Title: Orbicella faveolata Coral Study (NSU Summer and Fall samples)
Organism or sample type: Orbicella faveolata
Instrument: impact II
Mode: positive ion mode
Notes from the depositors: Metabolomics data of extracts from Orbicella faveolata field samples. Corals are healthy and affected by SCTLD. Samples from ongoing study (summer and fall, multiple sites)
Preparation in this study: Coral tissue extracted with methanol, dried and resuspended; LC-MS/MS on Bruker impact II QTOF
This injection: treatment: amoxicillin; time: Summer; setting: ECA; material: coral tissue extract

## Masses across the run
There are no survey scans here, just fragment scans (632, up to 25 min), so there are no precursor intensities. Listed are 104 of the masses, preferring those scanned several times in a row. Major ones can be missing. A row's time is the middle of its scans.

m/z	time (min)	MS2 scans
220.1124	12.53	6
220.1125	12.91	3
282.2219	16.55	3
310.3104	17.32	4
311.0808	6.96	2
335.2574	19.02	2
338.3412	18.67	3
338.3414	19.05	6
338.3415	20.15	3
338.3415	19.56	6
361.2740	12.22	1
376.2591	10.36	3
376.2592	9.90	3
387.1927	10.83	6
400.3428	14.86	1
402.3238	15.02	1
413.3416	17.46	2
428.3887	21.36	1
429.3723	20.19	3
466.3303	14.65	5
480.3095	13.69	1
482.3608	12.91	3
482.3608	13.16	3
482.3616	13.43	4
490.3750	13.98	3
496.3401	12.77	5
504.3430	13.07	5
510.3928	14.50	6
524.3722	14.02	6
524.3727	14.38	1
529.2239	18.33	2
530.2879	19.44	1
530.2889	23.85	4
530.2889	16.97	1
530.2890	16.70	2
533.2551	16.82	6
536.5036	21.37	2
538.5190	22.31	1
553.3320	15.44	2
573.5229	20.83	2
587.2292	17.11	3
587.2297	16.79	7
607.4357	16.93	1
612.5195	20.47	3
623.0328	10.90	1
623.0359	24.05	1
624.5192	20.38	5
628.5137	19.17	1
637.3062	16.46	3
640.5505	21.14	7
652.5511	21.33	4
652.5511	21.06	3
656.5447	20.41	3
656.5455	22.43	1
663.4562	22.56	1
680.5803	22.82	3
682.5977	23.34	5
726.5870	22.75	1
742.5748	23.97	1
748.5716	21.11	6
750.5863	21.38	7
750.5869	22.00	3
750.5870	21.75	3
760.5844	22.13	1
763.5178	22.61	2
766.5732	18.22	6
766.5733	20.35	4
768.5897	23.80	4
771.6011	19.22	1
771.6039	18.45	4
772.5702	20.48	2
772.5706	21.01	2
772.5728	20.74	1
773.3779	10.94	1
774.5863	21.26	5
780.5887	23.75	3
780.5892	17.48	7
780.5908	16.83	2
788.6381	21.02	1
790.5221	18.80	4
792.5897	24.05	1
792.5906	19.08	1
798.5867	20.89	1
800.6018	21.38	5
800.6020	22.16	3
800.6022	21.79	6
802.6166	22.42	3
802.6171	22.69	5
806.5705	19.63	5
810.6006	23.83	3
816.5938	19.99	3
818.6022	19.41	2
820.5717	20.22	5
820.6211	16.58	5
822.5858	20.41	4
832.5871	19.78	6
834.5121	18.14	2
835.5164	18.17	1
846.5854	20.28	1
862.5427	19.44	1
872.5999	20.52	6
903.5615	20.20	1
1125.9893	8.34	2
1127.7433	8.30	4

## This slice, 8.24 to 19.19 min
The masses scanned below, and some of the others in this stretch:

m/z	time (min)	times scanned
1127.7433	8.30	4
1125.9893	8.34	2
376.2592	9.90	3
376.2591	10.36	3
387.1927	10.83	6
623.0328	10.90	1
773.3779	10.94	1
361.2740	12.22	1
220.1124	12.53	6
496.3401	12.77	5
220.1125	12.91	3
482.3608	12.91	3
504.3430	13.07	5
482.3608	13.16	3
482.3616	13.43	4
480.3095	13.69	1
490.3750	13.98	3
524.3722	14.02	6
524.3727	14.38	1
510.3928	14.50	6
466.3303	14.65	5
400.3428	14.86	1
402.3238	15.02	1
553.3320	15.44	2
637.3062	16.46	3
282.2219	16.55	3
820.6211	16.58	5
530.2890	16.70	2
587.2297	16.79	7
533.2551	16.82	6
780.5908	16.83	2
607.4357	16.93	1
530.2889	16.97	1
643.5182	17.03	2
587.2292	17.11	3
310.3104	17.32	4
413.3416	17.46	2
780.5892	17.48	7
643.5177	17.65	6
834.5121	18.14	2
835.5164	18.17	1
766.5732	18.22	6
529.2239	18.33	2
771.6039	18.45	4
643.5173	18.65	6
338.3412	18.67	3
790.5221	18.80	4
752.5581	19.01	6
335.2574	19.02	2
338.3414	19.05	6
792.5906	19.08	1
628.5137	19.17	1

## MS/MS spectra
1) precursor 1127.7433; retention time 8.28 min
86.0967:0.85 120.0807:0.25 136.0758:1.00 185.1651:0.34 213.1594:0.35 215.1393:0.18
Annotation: Fragments with one fitting formula: 120.0807 C8H10N+, 86.0967 C5H12N+. Commonly read as 120.0807 (phenylalanine immonium), 86.0967 (leucine or isoleucine immonium), though other structures fit. No confident formula. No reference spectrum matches.

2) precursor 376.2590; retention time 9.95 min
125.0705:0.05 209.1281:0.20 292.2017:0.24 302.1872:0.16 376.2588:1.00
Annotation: [M+H]+ of C21H33N3O3, probably CC(C)(C)C(=O)Nc1cc(NC(=O)C(C)(C)C)cc(NC(=O)C(C)(C)C)c1. Confidence 0.72.
Annotated peaks: 125.0705 = C6H9N2O+; 209.1281 = C11H17N2O2+; 292.2017 = C16H26N3O2+ (piece *Nc1cc(NC(=O)C(C)(C)C)cc(NC(=O)C(C)(C)C)c1); 302.1872 = C17H24N3O2+ (loss of C4H10O); 376.2588 = precursor
Structure candidates for C21H33N3O3 [M+H]+, most likely first: CC(C)(C)C(=O)Nc1cc(NC(=O)C(C)(C)C)cc(NC(=O)C(C)(C)C)c1 (72%); something else (28%)

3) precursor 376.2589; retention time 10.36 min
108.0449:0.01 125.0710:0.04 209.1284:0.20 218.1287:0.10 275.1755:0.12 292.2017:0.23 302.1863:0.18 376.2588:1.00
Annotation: Tentatively CC(C)(C)C(=O)Nc1cc(NC(=O)C(C)(C)C)cc(NC(=O)C(C)(C)C)c1 (C21H33N3O3, [M+H]+). Confidence 0.68.
Annotated peaks: 125.0710 = C6H9N2O+; 209.1284 = C11H17N2O2+; 218.1287 = C12H16N3O+; 275.1755 = C16H23N2O2+; 292.2017 = C16H26N3O2+ (loss of C5H8O); 302.1863 = C17H24N3O2+ (loss of C4H10O); 376.2588 = precursor
Structure candidates for C21H33N3O3 [M+H]+, most likely first: CC(C)(C)C(=O)Nc1cc(NC(=O)C(C)(C)C)cc(NC(=O)C(C)(C)C)c1 (68%); something else (32%)

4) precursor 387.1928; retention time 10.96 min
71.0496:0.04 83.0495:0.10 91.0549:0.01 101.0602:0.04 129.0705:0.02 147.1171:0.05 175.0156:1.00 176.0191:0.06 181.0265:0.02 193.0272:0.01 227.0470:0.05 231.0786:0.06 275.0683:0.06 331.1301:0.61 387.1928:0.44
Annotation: Tentative composition C21H27N2O5+.

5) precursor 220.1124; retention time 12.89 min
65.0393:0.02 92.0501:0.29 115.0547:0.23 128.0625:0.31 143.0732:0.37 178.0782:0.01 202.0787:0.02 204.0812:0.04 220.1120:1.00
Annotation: [M+H]+ of C16H13N, probably N-phenyl-2H-naphthalen-1-imine, C1=Cc2ccccc2C(=Nc2ccccc2)C1. Confidence 0.72.
Annotated peaks: 65.0393 = C5H5+; 92.0501 = C6H6N+; 115.0547 = C9H7+; 128.0625 = C10H8+•; 143.0732 = C10H9N+•; 204.0812 = C15H10N+ (loss of CH4); 220.1120 = precursor
Structure candidates for C16H13N [M+H]+, most likely first: N-phenyl-2H-naphthalen-1-imine, C1=Cc2ccccc2C(=Nc2ccccc2)C1 (72%); N-phenyl-1H-naphthalen-2-imine, C1=Cc2ccccc2CC1=Nc1ccccc1 (6%); something else (22%)

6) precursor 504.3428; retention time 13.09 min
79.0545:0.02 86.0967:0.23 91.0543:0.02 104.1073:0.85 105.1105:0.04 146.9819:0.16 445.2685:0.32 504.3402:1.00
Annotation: Ranked ion formulas (unconfirmed): C24H52NNaO6P+, score 0.55. If right, neutral C24H52NO6P, [M+Na]+. Under C24H52NNaO6P+: fragment formulas: 445.2685 C21H43NaO6P+, 146.9819 C2H5NaO4P+, 104.1073 C5H14NO+, 86.0967 C5H12N+. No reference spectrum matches.

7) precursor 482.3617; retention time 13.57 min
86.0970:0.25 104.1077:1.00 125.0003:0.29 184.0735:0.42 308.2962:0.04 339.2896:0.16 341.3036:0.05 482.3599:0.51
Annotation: Likely the lipid LPC O-16:0 (C24H52NO6P, [M+H]+). Confidence 0.73.
Annotated peaks: 86.0970 = C5H12N+; 104.1077 = C5H14NO+; 125.0003 = C2H6O4P+; 339.2896 = C21H39O3+; 482.3599 = precursor

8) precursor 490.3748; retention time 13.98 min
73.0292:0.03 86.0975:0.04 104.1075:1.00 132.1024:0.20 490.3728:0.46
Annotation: Likely LDGCC 16:0, CCCCCCCCCCCCCCCC(=O)OCC(O)COC(OCC[N+](C)(C)C)C(=O)[O-] or a close isomer (C26H51NO7, [M+H]+). Confidence 0.84.
Annotated peaks: 104.1075 = C5H14NO+; 132.1024 = C6H14NO2+; 490.3728 = precursor

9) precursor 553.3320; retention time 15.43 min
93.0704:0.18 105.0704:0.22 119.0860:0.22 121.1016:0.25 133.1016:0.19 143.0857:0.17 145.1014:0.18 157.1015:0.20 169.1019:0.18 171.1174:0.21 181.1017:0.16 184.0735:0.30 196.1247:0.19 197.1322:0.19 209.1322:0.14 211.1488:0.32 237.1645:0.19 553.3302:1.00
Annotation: Ranked ion formulas (unconfirmed): C37H45O4+, score 0.52. If right, neutral C37H44O4, [M+H]+. Under C37H45O4+: fragments: 237.1645 C18H21+, 211.1488 C16H19+, 209.1322 C16H17+, 197.1322 C15H17+, 181.1017 C14H13+, 171.1174 C13H15+, 169.1019 C13H13+, 157.1015 C12H13+, 145.1014 C11H13+, 143.0857 C11H11+, 133.1016 C10H13+, 121.1016 C9H13+, 119.0860 C9H11+, 105.0704 C8H9+, 93.0704 C7H9+. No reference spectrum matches.

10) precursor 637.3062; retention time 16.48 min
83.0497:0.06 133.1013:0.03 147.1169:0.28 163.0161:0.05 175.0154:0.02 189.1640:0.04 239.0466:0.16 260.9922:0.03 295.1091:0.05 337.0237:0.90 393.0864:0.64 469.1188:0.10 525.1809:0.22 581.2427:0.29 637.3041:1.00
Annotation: Tentatively CC(C)(C)c1ccc(OP2(=O)OCC3(CO2)COP(=O)(Oc2ccc(C(C)(C)C)cc2C(C)(C)C)OC3)c(C(C)(C)C)c1 (C33H50O8P2, [M+H]+). Confidence 0.63.
Annotated peaks: 83.0497 = C5H7O+; 147.1169 = C11H15+; 163.0161 = C5H8O4P+; 189.1640 = C14H21+; 337.0237 = C11H15O8P2+; 393.0864 = C15H23O8P2+; 469.1188 = C21H27O8P2+; 525.1809 = C25H35O8P2+; 581.2427 = C29H43O8P2+ (loss of C4H8); 637.3041 = precursor
Structure candidates for C33H50O8P2 [M+H]+, most likely first: CC(C)(C)c1ccc(OP2(=O)OCC3(CO2)COP(=O)(Oc2ccc(C(C)(C)C)cc2C(C)(C)C)OC3)c(C(C)(C)C)c1 (63%); something else (37%)

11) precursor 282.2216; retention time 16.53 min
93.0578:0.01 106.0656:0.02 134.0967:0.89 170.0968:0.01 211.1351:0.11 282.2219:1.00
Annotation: Tentatively N-phenyl-4-(2,4,4-trimethylpentan-2-yl)aniline, CC(C)(C)CC(C)(C)c1ccc(Nc2ccccc2)cc1 (C20H27N, [M+H]+). Confidence 0.57. Class: Benzene and substituted derivatives.
Annotated peaks: 134.0967 = C9H12N+; 211.1351 = C15H17N+•; 282.2219 = precursor
Structure candidates for C20H27N [M+H]+, most likely first: N-phenyl-4-(2,4,4-trimethylpentan-2-yl)aniline, CC(C)(C)CC(C)(C)c1ccc(Nc2ccccc2)cc1 (57%); DBDPA, CC(C)(C)c1ccc(Nc2ccc(C(C)(C)C)cc2)cc1 (10%); 4-(2-methylheptan-2-yl)-N-phenylaniline, CCCCCC(C)(C)c1ccc(Nc2ccccc2)cc1 (6%); something else (27%)

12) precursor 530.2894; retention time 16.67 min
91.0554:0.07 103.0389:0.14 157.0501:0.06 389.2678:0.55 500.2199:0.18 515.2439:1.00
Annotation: Fragments with one fitting formula: 103.0389 C4H7O3+, 91.0554 C7H7+. No confident formula. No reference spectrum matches.

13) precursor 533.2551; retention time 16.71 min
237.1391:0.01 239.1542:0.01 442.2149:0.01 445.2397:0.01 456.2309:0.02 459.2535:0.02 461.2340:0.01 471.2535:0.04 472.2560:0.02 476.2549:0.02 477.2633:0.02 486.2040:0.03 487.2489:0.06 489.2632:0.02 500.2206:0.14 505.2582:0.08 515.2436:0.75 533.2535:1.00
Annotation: C33H33N4O3+; most likely C33H32N4O3 as [M+H]+. No structure assigned. Confidence 0.80.
Annotated peaks: 487.2489 = C32H31N4O+ (loss of CH2O2); 500.2206 = C32H28N4O2+•; 505.2582 = C32H33N4O2+ (loss of CO); 515.2436 = C33H31N4O2+ (loss of H2O); 533.2535 = precursor

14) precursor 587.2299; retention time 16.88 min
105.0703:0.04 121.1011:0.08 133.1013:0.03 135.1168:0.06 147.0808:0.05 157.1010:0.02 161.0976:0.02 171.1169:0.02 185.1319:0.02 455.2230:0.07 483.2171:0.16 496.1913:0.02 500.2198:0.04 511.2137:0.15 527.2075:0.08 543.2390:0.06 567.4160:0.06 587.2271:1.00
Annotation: Fragments with one fitting formula: 171.1169 C13H15+, 157.1010 C12H13+, 135.1168 C10H15+, 133.1013 C10H13+, 121.1011 C9H13+, 105.0703 C8H9+. Ranked ion formulas (unconfirmed): C34H35O9+, score 0.11. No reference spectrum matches.

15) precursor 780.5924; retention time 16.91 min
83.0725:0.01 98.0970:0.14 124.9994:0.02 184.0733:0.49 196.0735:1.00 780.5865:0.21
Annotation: Tentative composition C45H83NO7P+.
Annotated peaks: 98.0970 = C6H12N+; 196.0735 = C6H15NO4P+; 780.5865 = precursor

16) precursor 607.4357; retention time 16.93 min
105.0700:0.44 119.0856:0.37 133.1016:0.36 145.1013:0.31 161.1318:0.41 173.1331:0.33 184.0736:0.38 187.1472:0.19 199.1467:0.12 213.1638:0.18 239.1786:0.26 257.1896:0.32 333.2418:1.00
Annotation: Fragments with one fitting formula: 173.1331 C13H17+, 145.1013 C11H13+, 133.1016 C10H13+, 119.0856 C9H11+, 105.0700 C8H9+. No confident formula. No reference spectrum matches.

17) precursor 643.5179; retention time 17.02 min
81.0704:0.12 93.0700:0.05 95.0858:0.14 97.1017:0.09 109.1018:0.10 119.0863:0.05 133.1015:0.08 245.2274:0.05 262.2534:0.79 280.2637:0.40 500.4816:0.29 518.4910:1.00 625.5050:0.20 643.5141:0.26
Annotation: C36H72N2O5P+; most likely C36H71N2O5P as [M+H]+. No structure assigned. Confidence 0.73.
Annotated peaks: 81.0704 = C6H9+; 93.0700 = C7H9+; 95.0858 = C7H11+; 97.1017 = C7H13+; 109.1018 = C8H13+; 119.0863 = C9H11+; 133.1015 = C10H13+; 245.2274 = C18H29+; 262.2534 = C18H32N+; 280.2637 = C18H34NO+; 625.5050 = C36H70N2O4P+ (loss of H2O); 643.5141 = precursor
Structure candidates for C36H71N2O5P [M+H]+, most likely first: CCCCCCCCCC=CCCC=CC(O)C(COP(=O)(O)CCN)NC(=O)CCCCCCCCCCCCCCC (57%); something else (43%)

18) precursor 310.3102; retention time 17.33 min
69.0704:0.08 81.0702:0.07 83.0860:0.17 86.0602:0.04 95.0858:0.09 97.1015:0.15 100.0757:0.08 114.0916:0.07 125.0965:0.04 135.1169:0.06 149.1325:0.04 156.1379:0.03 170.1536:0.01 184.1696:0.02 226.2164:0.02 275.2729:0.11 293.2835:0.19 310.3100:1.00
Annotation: C20H40NO+; most likely C20H39NO as [M+H]+. No structure assigned. Confidence 0.84.
Annotated peaks: 69.0704 = C5H9+; 81.0702 = C6H9+; 83.0860 = C6H11+; 86.0602 = C4H8NO+; 95.0858 = C7H11+; 97.1015 = C7H13+; 100.0757 = C5H10NO+; 114.0916 = C6H12NO+; 125.0965 = C8H13O+; 135.1169 = C10H15+; 149.1325 = C11H17+; 156.1379 = C9H18NO+; 170.1536 = C10H20NO+; 184.1696 = C11H22NO+; 226.2164 = C14H28NO+ (loss of C6H12); 275.2729 = C20H35+ (loss of H2O + NH3); 293.2835 = C20H37O+ (loss of NH3); 310.3100 = precursor

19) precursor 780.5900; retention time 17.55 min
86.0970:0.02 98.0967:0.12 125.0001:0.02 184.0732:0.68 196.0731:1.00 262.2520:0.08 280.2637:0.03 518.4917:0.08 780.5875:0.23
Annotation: Tentative composition C45H83NO7P+. Confidence 0.89.
Annotated peaks: 98.0967 = C6H12N+; 196.0731 = C6H15NO4P+; 518.4917 = C34H64NO2+; 780.5875 = precursor

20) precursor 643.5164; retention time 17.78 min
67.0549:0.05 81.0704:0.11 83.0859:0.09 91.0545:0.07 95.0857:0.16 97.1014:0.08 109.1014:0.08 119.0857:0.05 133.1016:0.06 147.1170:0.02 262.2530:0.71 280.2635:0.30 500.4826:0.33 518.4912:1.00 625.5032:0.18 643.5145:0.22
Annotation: C36H72N2O5P+; most likely C36H71N2O5P as [M+H]+. No structure assigned. Confidence 0.73.
Annotated peaks: 67.0549 = C5H7+; 81.0704 = C6H9+; 83.0859 = C6H11+; 91.0545 = C7H7+; 95.0857 = C7H11+; 97.1014 = C7H13+; 109.1014 = C8H13+; 119.0857 = C9H11+; 133.1016 = C10H13+; 262.2530 = C18H32N+; 280.2635 = C18H34NO+; 500.4826 = C34H62NO+; 643.5145 = precursor
Structure candidates for C36H71N2O5P [M+H]+, most likely first: CCCCCCCCCC=CCCC=CC(O)C(COP(=O)(O)CCN)NC(=O)CCCCCCCCCCCCCCC (57%); something else (43%)

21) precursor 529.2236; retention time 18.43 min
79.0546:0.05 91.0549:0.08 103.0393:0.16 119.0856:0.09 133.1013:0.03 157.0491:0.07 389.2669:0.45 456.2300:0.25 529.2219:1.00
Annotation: Fragments with one fitting formula: 133.1013 C10H13+, 119.0856 C9H11+, 103.0393 C4H7O3+, 91.0549 C7H7+, 79.0546 C6H7+. Commonly read as 91.0549 (benzyl or tropylium), though other structures fit. Ranked ion formulas (unconfirmed): C20H37N2O14+, score 0.21. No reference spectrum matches.

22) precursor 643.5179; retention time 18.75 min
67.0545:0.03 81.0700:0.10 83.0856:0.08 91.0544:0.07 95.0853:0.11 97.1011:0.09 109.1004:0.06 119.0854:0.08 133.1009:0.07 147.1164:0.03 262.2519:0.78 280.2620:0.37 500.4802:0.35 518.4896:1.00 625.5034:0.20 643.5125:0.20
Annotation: C36H72N2O5P+; most likely C36H71N2O5P as [M+H]+. No structure assigned.

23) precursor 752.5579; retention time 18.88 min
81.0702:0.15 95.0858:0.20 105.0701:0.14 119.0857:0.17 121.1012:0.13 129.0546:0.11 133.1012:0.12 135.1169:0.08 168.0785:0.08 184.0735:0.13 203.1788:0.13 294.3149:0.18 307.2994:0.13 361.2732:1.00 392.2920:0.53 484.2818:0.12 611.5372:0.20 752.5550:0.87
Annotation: Level 4: C43H79NO7P+.
Annotated peaks: 81.0702 = C6H9+; 95.0858 = C7H11+; 105.0701 = C8H9+; 119.0857 = C9H11+; 121.1012 = C9H13+; 129.0546 = C6H9O3+; 133.1012 = C10H13+; 135.1169 = C10H15+; 168.0785 = C5H15NO3P+; 203.1788 = C15H23+; 294.3149 = C20H40N+; 307.2994 = C21H39O+; 361.2732 = C23H37O3+; 392.2920 = C20H43NO4P+; 484.2818 = C25H43NO6P+; 752.5550 = precursor

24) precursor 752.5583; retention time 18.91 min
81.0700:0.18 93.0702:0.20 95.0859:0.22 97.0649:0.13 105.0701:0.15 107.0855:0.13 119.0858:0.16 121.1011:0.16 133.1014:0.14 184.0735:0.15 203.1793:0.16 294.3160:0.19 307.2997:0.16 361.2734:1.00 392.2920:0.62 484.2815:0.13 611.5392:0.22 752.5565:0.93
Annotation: Composition C43H79NO7P+; not identified further. Confidence 1.00.
Annotated peaks: 81.0700 = C6H9+; 93.0702 = C7H9+; 95.0859 = C7H11+; 97.0649 = C6H9O+; 105.0701 = C8H9+; 107.0855 = C8H11+; 119.0858 = C9H11+; 121.1011 = C9H13+; 133.1014 = C10H13+; 203.1793 = C15H23+; 294.3160 = C20H40N+; 307.2997 = C21H39O+; 361.2734 = C23H37O3+; 392.2920 = C20H43NO4P+; 484.2815 = C25H43NO6P+; 611.5392 = C41H71O3+; 752.5565 = precursor

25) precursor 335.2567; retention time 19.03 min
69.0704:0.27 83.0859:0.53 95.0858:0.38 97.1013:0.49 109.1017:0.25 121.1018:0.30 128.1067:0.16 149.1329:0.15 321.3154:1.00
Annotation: Composition C21H35O3+; not identified further. A better scan would help confirm this. Confidence 0.97.
Annotated peaks: 69.0704 = C5H9+; 83.0859 = C6H11+; 95.0858 = C7H11+; 97.1013 = C7H13+; 109.1017 = C8H13+; 121.1018 = C9H13+; 149.1329 = C11H17+
Structure candidates for C21H34O3 [M+H]+, most likely first: 3-[(Z)-hexadec-7-enyl]-4-methylfuran-2,5-dione, CCCCCCCCC=CCCCCCCC1=C(C)C(=O)OC1=O (6%); CCCC(C)CC(C)CC(C)C=C(C)c1oc(=O)c(C)c(O)c1C (5%); something else (89%)

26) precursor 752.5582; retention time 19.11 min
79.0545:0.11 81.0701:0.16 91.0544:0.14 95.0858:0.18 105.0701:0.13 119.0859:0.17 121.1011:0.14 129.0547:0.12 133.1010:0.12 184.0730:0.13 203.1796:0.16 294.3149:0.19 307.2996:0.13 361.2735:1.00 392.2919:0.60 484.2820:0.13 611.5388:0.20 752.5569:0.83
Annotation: Composition C43H79NO7P+; not identified further. Confidence 0.99. Class: Glycerophospholipids.
Annotated peaks: 79.0545 = C6H7+; 81.0701 = C6H9+; 91.0544 = C7H7+; 95.0858 = C7H11+; 105.0701 = C8H9+; 119.0859 = C9H11+; 121.1011 = C9H13+; 129.0547 = C6H9O3+; 133.1010 = C10H13+; 203.1796 = C15H23+; 294.3149 = C20H40N+; 307.2996 = C21H39O+; 361.2735 = C23H37O3+; 392.2919 = C20H43NO4P+; 484.2820 = C25H43NO6P+; 611.5388 = C41H71O3+; 752.5569 = precursor

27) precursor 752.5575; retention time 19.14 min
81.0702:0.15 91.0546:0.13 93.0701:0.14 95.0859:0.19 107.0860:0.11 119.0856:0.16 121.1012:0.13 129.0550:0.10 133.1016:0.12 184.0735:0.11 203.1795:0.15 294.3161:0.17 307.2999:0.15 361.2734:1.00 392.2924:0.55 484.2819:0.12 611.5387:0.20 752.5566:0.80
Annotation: Composition C43H79NO7P+; not identified further. Confidence 1.00.
Annotated peaks: 81.0702 = C6H9+; 91.0546 = C7H7+; 93.0701 = C7H9+; 95.0859 = C7H11+; 107.0860 = C8H11+; 119.0856 = C9H11+; 121.1012 = C9H13+; 129.0550 = C6H9O3+; 133.1016 = C10H13+; 203.1795 = C15H23+; 294.3161 = C20H40N+; 307.2999 = C21H39O+; 361.2734 = C23H37O3+; 392.2924 = C20H43NO4P+; 484.2819 = C25H43NO6P+; 611.5387 = C41H71O3+; 752.5566 = precursor

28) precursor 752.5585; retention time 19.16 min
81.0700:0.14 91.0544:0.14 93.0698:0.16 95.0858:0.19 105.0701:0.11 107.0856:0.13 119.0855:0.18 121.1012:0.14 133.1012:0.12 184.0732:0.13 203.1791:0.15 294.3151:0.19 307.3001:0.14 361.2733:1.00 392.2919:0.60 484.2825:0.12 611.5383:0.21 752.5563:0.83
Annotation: Composition C43H79NO7P+; not identified further. Confidence 1.00.
Annotated peaks: 81.0700 = C6H9+; 91.0544 = C7H7+; 93.0698 = C7H9+; 95.0858 = C7H11+; 105.0701 = C8H9+; 107.0856 = C8H11+; 119.0855 = C9H11+; 121.1012 = C9H13+; 133.1012 = C10H13+; 203.1791 = C15H23+; 294.3151 = C20H40N+; 307.3001 = C21H39O+; 361.2733 = C23H37O3+; 392.2919 = C20H43NO4P+; 484.2825 = C25H43NO6P+; 611.5383 = C41H71O3+; 752.5563 = precursor

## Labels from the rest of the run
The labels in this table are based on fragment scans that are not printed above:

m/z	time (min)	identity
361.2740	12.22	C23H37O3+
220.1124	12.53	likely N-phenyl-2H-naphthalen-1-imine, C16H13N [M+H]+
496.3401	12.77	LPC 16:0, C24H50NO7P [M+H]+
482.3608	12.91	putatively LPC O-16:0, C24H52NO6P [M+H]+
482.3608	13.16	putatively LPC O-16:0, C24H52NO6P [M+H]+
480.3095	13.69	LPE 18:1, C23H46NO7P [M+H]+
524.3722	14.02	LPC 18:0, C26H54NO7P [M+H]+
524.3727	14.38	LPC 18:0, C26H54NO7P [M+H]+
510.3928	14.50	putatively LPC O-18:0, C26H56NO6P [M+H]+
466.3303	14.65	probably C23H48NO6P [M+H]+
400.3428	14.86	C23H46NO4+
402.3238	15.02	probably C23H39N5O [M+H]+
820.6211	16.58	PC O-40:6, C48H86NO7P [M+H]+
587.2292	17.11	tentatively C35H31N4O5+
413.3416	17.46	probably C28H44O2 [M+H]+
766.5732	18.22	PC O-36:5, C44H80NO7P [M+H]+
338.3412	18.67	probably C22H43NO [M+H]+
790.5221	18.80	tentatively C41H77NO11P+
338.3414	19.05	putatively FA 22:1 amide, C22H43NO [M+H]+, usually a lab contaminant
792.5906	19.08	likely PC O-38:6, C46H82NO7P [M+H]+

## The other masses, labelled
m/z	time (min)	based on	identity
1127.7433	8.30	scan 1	not assigned
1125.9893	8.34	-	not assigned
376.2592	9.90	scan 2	likely CC(C)(C)C(=O)Nc1cc(NC(=O)C(C)(C)C)cc(NC(=O)C(C)(C)C)c1, C21H33N3O3 [M+H]+, usually a lab contaminant
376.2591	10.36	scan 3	tentatively CC(C)(C)C(=O)Nc1cc(NC(=O)C(C)(C)C)cc(NC(=O)C(C)(C)C)c1, C21H33N3O3 [M+H]+, usually a lab contaminant
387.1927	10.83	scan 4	tentatively C21H27N2O5+
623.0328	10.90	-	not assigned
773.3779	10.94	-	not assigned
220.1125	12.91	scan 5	likely N-phenyl-2H-naphthalen-1-imine, C16H13N [M+H]+
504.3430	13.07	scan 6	not assigned
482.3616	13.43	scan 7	likely LPC O-16:0, C24H52NO6P [M+H]+
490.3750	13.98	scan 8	likely LDGCC 16:0 or an isomer, C26H51NO7 [M+H]+
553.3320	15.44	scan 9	not assigned
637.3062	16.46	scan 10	tentatively CC(C)(C)c1ccc(OP2(=O)OCC3(CO2)COP(=O)(Oc2ccc(C(C)(C)C)cc2C(C)(C)C)OC3)c(C(C)(C)C)c1, C33H50O8P2 [M+H]+, usually a lab contaminant
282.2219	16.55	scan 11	tentatively N-phenyl-4-(2,4,4-trimethylpentan-2-yl)aniline, C20H27N [M+H]+, usually a lab contaminant
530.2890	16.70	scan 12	not assigned
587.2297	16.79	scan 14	not assigned
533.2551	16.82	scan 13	probably C33H32N4O3 [M+H]+
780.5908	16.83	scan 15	tentatively C45H83NO7P+
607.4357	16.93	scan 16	not assigned
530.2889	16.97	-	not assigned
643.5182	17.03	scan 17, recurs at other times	probably C36H71N2O5P [M+H]+ (perhaps background, or a peak's tail)
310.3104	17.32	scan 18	probably C20H39NO [M+H]+
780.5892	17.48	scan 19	tentatively C45H83NO7P+
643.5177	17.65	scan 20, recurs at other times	probably C36H71N2O5P [M+H]+ (perhaps background, or a peak's tail)
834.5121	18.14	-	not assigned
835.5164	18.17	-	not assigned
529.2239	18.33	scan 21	not assigned
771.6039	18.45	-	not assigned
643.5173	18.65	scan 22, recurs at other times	probably C36H71N2O5P [M+H]+ (perhaps background, or a peak's tail)
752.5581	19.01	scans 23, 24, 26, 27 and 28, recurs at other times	C43H79NO7P+ (perhaps background, or a peak's tail)
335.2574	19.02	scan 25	probably C21H35O3+
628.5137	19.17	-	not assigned